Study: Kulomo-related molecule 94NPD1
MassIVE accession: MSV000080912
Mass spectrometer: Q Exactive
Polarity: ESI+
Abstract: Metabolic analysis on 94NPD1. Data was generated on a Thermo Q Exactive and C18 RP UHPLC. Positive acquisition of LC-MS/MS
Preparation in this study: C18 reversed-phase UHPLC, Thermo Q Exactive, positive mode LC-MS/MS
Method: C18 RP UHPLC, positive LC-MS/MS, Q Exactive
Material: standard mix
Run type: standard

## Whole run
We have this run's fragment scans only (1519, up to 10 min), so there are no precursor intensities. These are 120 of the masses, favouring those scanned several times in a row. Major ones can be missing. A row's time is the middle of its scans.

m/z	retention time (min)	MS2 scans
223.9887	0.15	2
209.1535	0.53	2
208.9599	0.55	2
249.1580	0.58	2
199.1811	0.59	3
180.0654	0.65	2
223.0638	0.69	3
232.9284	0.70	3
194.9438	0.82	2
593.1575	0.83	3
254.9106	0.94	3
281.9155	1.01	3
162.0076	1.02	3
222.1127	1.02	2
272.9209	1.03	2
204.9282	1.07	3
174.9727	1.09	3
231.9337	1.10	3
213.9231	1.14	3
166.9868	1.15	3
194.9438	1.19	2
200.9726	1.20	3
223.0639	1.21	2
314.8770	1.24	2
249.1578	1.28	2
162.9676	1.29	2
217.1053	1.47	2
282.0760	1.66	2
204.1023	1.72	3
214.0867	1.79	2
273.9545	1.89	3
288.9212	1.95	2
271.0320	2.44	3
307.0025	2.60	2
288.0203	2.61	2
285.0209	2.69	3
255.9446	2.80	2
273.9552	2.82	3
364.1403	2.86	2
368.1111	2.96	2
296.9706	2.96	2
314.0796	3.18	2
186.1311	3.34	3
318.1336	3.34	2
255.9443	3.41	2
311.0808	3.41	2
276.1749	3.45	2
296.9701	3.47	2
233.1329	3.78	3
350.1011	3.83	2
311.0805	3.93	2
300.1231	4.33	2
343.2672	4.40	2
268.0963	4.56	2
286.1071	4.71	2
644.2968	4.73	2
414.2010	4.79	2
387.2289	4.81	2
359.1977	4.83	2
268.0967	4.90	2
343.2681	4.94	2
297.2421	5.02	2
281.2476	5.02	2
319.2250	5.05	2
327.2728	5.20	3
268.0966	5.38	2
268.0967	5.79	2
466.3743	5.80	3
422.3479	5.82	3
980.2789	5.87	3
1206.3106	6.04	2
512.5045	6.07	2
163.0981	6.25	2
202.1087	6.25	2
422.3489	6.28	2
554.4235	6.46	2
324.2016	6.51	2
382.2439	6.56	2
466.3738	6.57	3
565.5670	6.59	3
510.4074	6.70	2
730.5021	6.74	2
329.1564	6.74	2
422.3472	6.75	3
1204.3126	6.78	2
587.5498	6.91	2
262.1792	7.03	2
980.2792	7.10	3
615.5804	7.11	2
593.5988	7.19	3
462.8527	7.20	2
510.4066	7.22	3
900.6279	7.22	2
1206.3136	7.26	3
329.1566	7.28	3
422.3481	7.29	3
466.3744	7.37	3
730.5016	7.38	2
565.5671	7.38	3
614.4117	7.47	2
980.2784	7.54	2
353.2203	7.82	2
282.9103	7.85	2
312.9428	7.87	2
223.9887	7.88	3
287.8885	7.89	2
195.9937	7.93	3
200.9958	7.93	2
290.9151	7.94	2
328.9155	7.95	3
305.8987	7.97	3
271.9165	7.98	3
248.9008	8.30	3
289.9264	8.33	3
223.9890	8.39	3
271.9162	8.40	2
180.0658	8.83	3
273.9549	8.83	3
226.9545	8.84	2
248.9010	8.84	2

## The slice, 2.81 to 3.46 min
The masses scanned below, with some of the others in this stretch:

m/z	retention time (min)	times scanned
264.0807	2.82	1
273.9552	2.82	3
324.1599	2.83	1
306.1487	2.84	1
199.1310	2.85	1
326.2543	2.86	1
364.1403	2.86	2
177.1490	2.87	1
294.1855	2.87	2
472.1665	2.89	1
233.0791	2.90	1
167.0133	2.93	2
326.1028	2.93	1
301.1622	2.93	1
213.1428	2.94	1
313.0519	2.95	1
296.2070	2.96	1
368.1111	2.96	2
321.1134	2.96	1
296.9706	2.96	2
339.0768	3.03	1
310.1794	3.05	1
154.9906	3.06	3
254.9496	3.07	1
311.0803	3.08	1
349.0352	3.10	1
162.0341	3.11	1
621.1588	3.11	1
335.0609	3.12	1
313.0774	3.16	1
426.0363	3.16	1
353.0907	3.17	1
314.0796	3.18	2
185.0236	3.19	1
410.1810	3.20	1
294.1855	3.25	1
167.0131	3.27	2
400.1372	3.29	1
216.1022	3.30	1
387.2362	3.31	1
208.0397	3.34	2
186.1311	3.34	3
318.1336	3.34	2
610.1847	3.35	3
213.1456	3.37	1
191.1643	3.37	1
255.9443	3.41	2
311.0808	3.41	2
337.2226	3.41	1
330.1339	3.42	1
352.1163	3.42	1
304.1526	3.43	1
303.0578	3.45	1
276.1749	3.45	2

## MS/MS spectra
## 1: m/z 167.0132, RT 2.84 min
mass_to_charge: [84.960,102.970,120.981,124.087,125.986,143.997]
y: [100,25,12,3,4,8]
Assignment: Reads as inorganic or metal-containing ion.

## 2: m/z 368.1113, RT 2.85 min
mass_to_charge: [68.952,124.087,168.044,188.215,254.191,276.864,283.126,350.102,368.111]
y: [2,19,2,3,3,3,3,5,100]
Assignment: Neutral losses: H2O to 350.102. Candidate ion formulas, none certain: C12H22N3O8S+ 0.09.

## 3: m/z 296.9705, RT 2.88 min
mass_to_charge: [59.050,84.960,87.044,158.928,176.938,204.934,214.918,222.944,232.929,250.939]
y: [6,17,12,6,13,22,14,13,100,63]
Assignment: Reads as inorganic or metal-containing ion.

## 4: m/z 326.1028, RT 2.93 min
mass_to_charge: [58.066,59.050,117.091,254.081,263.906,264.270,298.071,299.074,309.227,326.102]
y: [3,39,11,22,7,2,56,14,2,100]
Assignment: C18H16NO5+; most likely C18H15NO5 as [M+H]+. No structure assigned.
Peaks: m/z 58.066 C3H8N+; m/z 59.050 C3H7O+; m/z 254.081 C15H12NO3+; m/z 298.071 C16H12NO5+; m/z 326.102 precursor

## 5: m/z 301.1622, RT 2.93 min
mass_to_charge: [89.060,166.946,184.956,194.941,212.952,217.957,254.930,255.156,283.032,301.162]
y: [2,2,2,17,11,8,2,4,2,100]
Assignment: Ion formula C13H26NaO6+; adduct and structure open. Another ion of the same compound would help confirm this.

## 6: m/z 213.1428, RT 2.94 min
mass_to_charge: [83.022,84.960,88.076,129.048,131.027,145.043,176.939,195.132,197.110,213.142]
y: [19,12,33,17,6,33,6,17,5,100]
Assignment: Neutral losses: H2O to 195.132.

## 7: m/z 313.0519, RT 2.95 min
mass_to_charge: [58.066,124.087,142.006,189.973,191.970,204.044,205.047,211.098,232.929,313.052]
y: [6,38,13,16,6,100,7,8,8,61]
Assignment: [M+H]+ of C12H13ClN4O2S; best candidate, uncertain: Cc1cc(C)nc(NS(=O)(=O)c2ccc(N)c(Cl)c2)n1.
Peaks: m/z 58.066 C3H8N+; m/z 124.087 C6H10N3+; m/z 142.006 C6H5ClNO+; m/z 189.973 C6H5ClNO2S+; m/z 204.044 C11H9ClN2+•; m/z 211.098 C12H11N4+; m/z 313.052 precursor
Chance of each structure for C12H13ClN4O2S [M+H]+: Cc1cc(C)nc(NS(=O)(=O)c2ccc(N)c(Cl)c2)n1 52%; Cc1cc(C)nc(NS(=O)(=O)c2ccc(N)cc2Cl)n1 16%; Cc1cc(C)nc(NS(=O)(=O)c2ccc(NCl)cc2)n1 4%; none of these 28%

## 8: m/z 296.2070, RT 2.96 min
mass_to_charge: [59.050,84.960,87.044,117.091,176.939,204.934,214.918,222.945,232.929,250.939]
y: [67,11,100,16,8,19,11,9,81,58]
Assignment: C13H30NO6+; most likely C13H26O6 as [M+NH4]+. No structure assigned.
Peaks: m/z 59.050 C3H7O+; m/z 87.044 C4H7O2+; m/z 117.091 C6H13O2+
Chance of each structure for C13H26O6 [M+NH4]+: CC(COC(C)COC(C)COC(C)CO)OC=O (in silico) 9%; CC(O)COC(C)COC(C)COC(C)COC=O (in silico) 6%; none of these 85%

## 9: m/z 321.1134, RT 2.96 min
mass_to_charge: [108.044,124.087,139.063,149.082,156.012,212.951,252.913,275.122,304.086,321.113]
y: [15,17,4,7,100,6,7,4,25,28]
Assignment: C13H17N6O2S+; most likely C13H16N6O2S as [M+H]+. No structure assigned.
Peaks: m/z 108.044 C6H6NO+; m/z 124.087 C6H10N3+; m/z 149.082 C7H9N4+; m/z 156.012 C6H6NO2S+; m/z 304.086 C13H14N5O2S+; m/z 321.113 precursor
Chance of each structure for C13H16N6O2S [M+H]+: Cc1cc(C)nc(NC(N)=NS(=O)(=O)c2ccc(N)cc2)n1 (in silico) 23%; none of these 77%

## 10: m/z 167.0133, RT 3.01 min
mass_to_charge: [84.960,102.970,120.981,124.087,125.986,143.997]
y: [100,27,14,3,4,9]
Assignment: Reads as inorganic or metal-containing ion.

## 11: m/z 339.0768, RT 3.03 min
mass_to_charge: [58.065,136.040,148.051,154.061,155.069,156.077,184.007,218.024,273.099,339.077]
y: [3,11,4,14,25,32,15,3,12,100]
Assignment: C13H15N4O5S+; most likely C13H14N4O5S as [M+H]+. No structure assigned.
Peaks: m/z 58.065 C3H8N+; m/z 136.040 C7H6NO2+; m/z 148.051 C7H6N3O+; m/z 154.061 C6H8N3O2+; m/z 155.069 C6H9N3O2+•; m/z 156.077 C6H10N3O2+; m/z 184.007 C7H6NO3S+; m/z 218.024 C6H8N3O4S+; m/z 273.099 C13H13N4O3+; m/z 339.077 precursor
Chance of each structure for C13H14N4O5S [M+H]+: COc1cc(NS(=O)(=O)c2ccc(NC=O)cc2)nc(OC)n1 49%; COc1cc(OC)nc(NS(=O)(=O)c2ccc(NC=O)cc2)n1 (in silico) 6%; none of these 45%

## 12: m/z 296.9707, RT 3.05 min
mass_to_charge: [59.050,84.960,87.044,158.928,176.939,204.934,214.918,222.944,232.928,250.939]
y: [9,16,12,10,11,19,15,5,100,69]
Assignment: Reads as inorganic or metal-containing ion.

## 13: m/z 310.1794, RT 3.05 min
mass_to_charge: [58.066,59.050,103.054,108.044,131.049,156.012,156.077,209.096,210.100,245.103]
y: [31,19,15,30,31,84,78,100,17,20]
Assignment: Low-mass fragments fit 103.054 C8H7+, 59.050 C3H7O+, 58.066 C3H8N+. Candidate ion formulas, none certain: C12H28N3O4S+ 0.38.

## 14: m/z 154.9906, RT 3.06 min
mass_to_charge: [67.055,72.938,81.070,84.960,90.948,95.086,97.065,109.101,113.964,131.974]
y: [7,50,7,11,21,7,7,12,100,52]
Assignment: Reads as inorganic or metal-containing ion.

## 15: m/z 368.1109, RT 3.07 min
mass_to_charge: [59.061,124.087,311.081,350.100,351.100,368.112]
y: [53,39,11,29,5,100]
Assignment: Neutral losses: H2O to 350.100. Low-mass fragments fit 59.061 C2H7N2+. Candidate ion formulas, none certain: C12H22N3O8S+ 0.18.

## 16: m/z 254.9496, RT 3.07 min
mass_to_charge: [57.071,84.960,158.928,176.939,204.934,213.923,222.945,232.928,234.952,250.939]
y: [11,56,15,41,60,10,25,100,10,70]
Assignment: Reads as inorganic or metal-containing ion.

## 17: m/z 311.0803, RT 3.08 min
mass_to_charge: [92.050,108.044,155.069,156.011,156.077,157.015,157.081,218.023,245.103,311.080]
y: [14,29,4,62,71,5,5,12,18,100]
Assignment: Sulfadimethoxine, C12H14N4O4S, [M+H]+, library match (level 2). SMILES n1c(OC)cc(NS(=O)(=O)c2ccc(N)cc2)nc1OC Ambiguous: Sulfadoxine (COc1ncnc(NS(=O)(=O)c2ccc(N)cc2)c1OC) fits too.
Peaks: m/z 92.050 C6H6N+; m/z 108.044 C6H6NO+; m/z 156.011 C6H6NO2S+; m/z 156.077 C6H10N3O2+; m/z 218.023 C6H8N3O4S+; m/z 245.103 C12H13N4O2+; m/z 311.080 precursor

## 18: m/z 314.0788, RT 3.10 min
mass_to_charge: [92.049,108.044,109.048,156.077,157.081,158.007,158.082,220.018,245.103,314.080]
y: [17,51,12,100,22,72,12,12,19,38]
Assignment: Low-mass fragments fit 158.082 C7H12NO3+, 92.049 C6H6N+.

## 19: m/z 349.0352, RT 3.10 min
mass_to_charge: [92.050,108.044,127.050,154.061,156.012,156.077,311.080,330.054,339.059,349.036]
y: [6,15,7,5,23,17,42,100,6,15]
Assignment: Appears at about the same time as scan 17, and together they fit one molecule, C12H14N4O4S, as [M+H]+ there and [M+K]+ here. So this ion is probably C12H14KN4O4S+.

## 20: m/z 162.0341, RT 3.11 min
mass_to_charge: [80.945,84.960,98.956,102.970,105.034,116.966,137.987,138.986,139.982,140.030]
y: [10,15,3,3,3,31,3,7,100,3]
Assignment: Reads as inorganic or metal-containing ion.

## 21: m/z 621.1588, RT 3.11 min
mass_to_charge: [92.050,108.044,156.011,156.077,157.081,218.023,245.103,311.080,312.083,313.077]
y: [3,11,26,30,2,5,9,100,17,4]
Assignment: Ion formula C24H29N8O8S2+; adduct and structure open. Likely class: Benzene and substituted derivatives.
Peaks: m/z 108.044 C6H6NO+; m/z 156.011 C6H6NO2S+; m/z 156.077 C6H10N3O2+

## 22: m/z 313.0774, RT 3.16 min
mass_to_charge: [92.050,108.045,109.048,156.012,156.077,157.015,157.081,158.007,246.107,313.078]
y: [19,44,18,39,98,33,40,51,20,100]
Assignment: Best ion formula, uncertain: C12H15N4O4S+. What was isolated is the M+2 isotope of that ion.

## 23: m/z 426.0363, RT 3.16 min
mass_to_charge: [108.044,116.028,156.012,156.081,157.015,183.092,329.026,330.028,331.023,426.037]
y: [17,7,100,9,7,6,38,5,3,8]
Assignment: C15H16N5O4S3+; most likely C15H15N5O4S3 as [M+H]+. No structure assigned. Likely class: Benzene and substituted derivatives.
Peaks: m/z 108.044 C6H6NO+; m/z 116.028 C3H6N3S+; m/z 156.012 C6H6NO2S+; m/z 156.081 C11H10N+; m/z 329.026 C10H11N5O4S2+•; m/z 426.037 precursor
Chance of each structure for C15H15N5O4S3 [M+H]+: Cc1nnc(NS(=O)(=O)c2ccc(NS(=O)(=O)c3ccc(N)cc3)cc2)s1 (in silico) 22%; none of these 78%

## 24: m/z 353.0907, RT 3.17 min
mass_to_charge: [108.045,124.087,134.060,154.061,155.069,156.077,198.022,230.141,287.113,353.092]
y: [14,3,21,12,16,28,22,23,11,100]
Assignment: N4-Acetylsulfadimethoxine, COc1cc(OC)nc(NS(=O)(=O)c2ccc(NC(C)=O)cc2)n1 or a close isomer (C14H16N4O5S, [M+H]+).
Peaks: m/z 108.045 C6H6NO+; m/z 124.087 C6H10N3+; m/z 134.060 C8H8NO+; m/z 154.061 C6H8N3O2+; m/z 156.077 C6H10N3O2+; m/z 198.022 C8H8NO3S+; m/z 287.113 C14H15N4O3+; m/z 353.092 precursor

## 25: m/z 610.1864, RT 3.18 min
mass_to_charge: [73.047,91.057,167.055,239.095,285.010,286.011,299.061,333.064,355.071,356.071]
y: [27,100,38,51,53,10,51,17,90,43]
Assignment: Reads as siloxane background ion.

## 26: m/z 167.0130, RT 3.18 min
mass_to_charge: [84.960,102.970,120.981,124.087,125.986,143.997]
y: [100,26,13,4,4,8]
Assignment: Reads as inorganic or metal-containing ion.

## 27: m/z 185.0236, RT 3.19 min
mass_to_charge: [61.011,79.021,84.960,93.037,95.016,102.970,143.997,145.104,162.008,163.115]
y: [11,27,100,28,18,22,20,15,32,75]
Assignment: Reads as calcium adduct ion (CaC5H9N2O3+). This scan alone may not settle the call.

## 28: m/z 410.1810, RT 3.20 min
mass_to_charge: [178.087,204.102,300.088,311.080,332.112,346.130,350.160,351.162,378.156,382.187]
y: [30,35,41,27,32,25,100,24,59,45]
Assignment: C20H28NO8+; most likely C20H27NO8 as [M+H]+. No structure assigned.
Peaks: m/z 178.087 C10H12NO2+; m/z 204.102 C12H14NO2+; m/z 332.112 C17H18NO6+; m/z 346.130 C18H20NO6+; m/z 350.160 C18H24NO6+; m/z 378.156 C19H24NO7+; m/z 382.187 C19H28NO7+

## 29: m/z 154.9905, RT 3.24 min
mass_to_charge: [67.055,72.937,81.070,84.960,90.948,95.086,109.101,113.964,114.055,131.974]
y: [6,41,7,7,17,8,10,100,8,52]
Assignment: Reads as inorganic or metal-containing ion.

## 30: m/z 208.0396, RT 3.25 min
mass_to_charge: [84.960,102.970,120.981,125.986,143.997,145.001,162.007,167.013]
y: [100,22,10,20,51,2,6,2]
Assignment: Reads as calcium adduct ion (CaC7H10N3O2+).

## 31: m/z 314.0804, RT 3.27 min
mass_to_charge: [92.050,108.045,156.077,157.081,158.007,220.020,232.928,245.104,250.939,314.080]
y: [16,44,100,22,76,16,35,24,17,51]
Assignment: Low-mass fragments fit 92.050 C6H6N+.

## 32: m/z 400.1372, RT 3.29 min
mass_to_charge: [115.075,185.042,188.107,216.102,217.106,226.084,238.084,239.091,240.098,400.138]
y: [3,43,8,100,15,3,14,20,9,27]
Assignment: C19H23NNaO7+; most likely C19H23NO7 as [M+Na]+. No structure assigned.
Peaks: m/z 185.042 C6H10NaO5+; m/z 188.107 C12H14NO+; m/z 216.102 C13H14NO2+; m/z 238.084 C13H13NNaO2+; m/z 239.091 C12H15O5+; m/z 400.138 precursor

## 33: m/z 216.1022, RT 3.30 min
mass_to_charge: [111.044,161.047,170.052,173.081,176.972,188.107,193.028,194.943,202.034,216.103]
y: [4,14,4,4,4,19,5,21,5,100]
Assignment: Best ion formula, uncertain: C13H14NO2+.

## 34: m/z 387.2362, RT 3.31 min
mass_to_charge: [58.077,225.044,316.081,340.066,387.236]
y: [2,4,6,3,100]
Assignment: Ion formula C18H36NaO7+; adduct and structure open. Another ion of the same compound would help confirm this.

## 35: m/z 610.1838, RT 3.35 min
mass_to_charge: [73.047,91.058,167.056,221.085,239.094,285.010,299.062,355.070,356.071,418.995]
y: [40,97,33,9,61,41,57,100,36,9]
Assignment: Reads as siloxane background ion.

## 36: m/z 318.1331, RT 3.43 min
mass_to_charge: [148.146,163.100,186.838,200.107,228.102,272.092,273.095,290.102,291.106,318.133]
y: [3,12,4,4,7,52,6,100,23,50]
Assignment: C17H20NO5+; most likely C17H19NO5 as [M+H]+. No structure assigned.
Peaks: m/z 163.100 C10H13NO+•; m/z 228.102 C14H14NO2+; m/z 272.092 C15H14NO4+; m/z 290.102 C15H16NO5+; m/z 318.133 precursor

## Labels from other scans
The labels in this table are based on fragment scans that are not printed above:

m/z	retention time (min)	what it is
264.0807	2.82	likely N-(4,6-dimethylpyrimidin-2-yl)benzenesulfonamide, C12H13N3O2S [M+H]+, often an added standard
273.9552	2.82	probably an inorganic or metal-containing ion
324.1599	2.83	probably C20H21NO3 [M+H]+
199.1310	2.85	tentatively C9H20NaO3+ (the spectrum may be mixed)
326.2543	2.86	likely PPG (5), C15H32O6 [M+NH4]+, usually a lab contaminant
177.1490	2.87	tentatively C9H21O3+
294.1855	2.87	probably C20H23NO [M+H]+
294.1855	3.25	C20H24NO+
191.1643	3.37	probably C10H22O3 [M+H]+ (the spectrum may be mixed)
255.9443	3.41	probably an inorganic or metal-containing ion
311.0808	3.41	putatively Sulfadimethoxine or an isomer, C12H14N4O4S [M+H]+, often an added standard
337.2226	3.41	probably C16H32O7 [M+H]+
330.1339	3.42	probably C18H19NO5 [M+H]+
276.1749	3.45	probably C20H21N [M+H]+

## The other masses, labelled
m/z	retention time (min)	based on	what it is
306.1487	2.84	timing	probably [M+H-H2O]+ of the molecule that gives 324.1599 (C20H21NO3)
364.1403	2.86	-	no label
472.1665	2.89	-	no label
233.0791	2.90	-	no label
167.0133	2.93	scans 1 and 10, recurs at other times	probably an inorganic or metal-containing ion (perhaps background, or a peak's tail)
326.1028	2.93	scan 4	probably C18H15NO5 [M+H]+
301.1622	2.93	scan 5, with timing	probably [M+Na]+ of the molecule that gives 296.2070 (C13H26O6)
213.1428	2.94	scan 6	no label
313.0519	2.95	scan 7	tentatively Cc1cc(C)nc(NS(=O)(=O)c2ccc(N)c(Cl)c2)n1, C12H13ClN4O2S [M+H]+, often an added standard
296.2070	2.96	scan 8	probably C13H26O6 [M+NH4]+
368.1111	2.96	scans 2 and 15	no label
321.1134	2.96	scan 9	probably C13H16N6O2S [M+H]+
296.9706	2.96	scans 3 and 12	probably an inorganic or metal-containing ion
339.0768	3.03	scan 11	probably C13H14N4O5S [M+H]+
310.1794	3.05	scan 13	no label
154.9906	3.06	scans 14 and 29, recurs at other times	probably an inorganic or metal-containing ion (perhaps background, or a peak's tail)
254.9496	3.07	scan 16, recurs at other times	probably an inorganic or metal-containing ion (perhaps background, or a peak's tail)
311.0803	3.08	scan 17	putatively Sulfadimethoxine or an isomer, C12H14N4O4S [M+H]+, often an added standard
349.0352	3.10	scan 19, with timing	probably [M+K]+ of the molecule that gives 311.0803 (putatively Sulfadimethoxine or an isomer), often an added standard
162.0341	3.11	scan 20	probably an inorganic or metal-containing ion
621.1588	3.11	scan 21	C24H29N8O8S2+
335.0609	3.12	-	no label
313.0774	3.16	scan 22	perhaps an isotope peak of C12H15N4O4S+
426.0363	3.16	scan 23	probably C15H15N5O4S3 [M+H]+
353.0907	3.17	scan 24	N4-Acetylsulfadimethoxine or an isomer, C14H16N4O5S [M+H]+
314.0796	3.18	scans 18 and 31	no label
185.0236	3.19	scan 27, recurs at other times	probably a calcium adduct ion (perhaps background, or a peak's tail)
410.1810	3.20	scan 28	probably C20H27NO8 [M+H]+
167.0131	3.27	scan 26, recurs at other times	probably an inorganic or metal-containing ion (perhaps background, or a peak's tail)
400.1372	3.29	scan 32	probably C19H23NO7 [M+Na]+
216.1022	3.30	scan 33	tentatively C13H14NO2+
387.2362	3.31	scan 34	probably C18H36NaO7+
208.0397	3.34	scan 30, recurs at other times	probably a calcium adduct ion (perhaps background, or a peak's tail)
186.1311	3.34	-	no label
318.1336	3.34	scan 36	probably C17H19NO5 [M+H]+
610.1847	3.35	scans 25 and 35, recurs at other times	probably a siloxane background ion (perhaps background, or a peak's tail)
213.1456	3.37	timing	probably [M+Na]+ of the molecule that gives 191.1643 (C10H22O3)
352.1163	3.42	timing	probably [M+Na]+ of the molecule that gives 330.1339 (C18H19NO5)
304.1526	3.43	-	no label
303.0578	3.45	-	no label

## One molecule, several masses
- At 2.83 min, 2 masses probably come from one molecule, C20H21NO3: 324.1599 [M+H]+ and 306.1487 [M+H-H2O]+.
- At 2.96 min, 2 masses probably come from one molecule, C13H26O6: 296.2070 [M+NH4]+ and 301.1622 [M+Na]+.
- At 3.08 min, 2 masses probably come from one molecule, putatively Sulfadimethoxine or an isomer (C12H14N4O4S), often an added standard: 311.0803 [M+H]+ and 349.0352 [M+K]+.
- At 3.37 min, 2 masses probably come from one molecule, C10H22O3: 191.1643 [M+H]+ and 213.1456 [M+Na]+.
- At 3.42 min, 2 masses probably come from one molecule, C18H19NO5: 330.1339 [M+H]+ and 352.1163 [M+Na]+.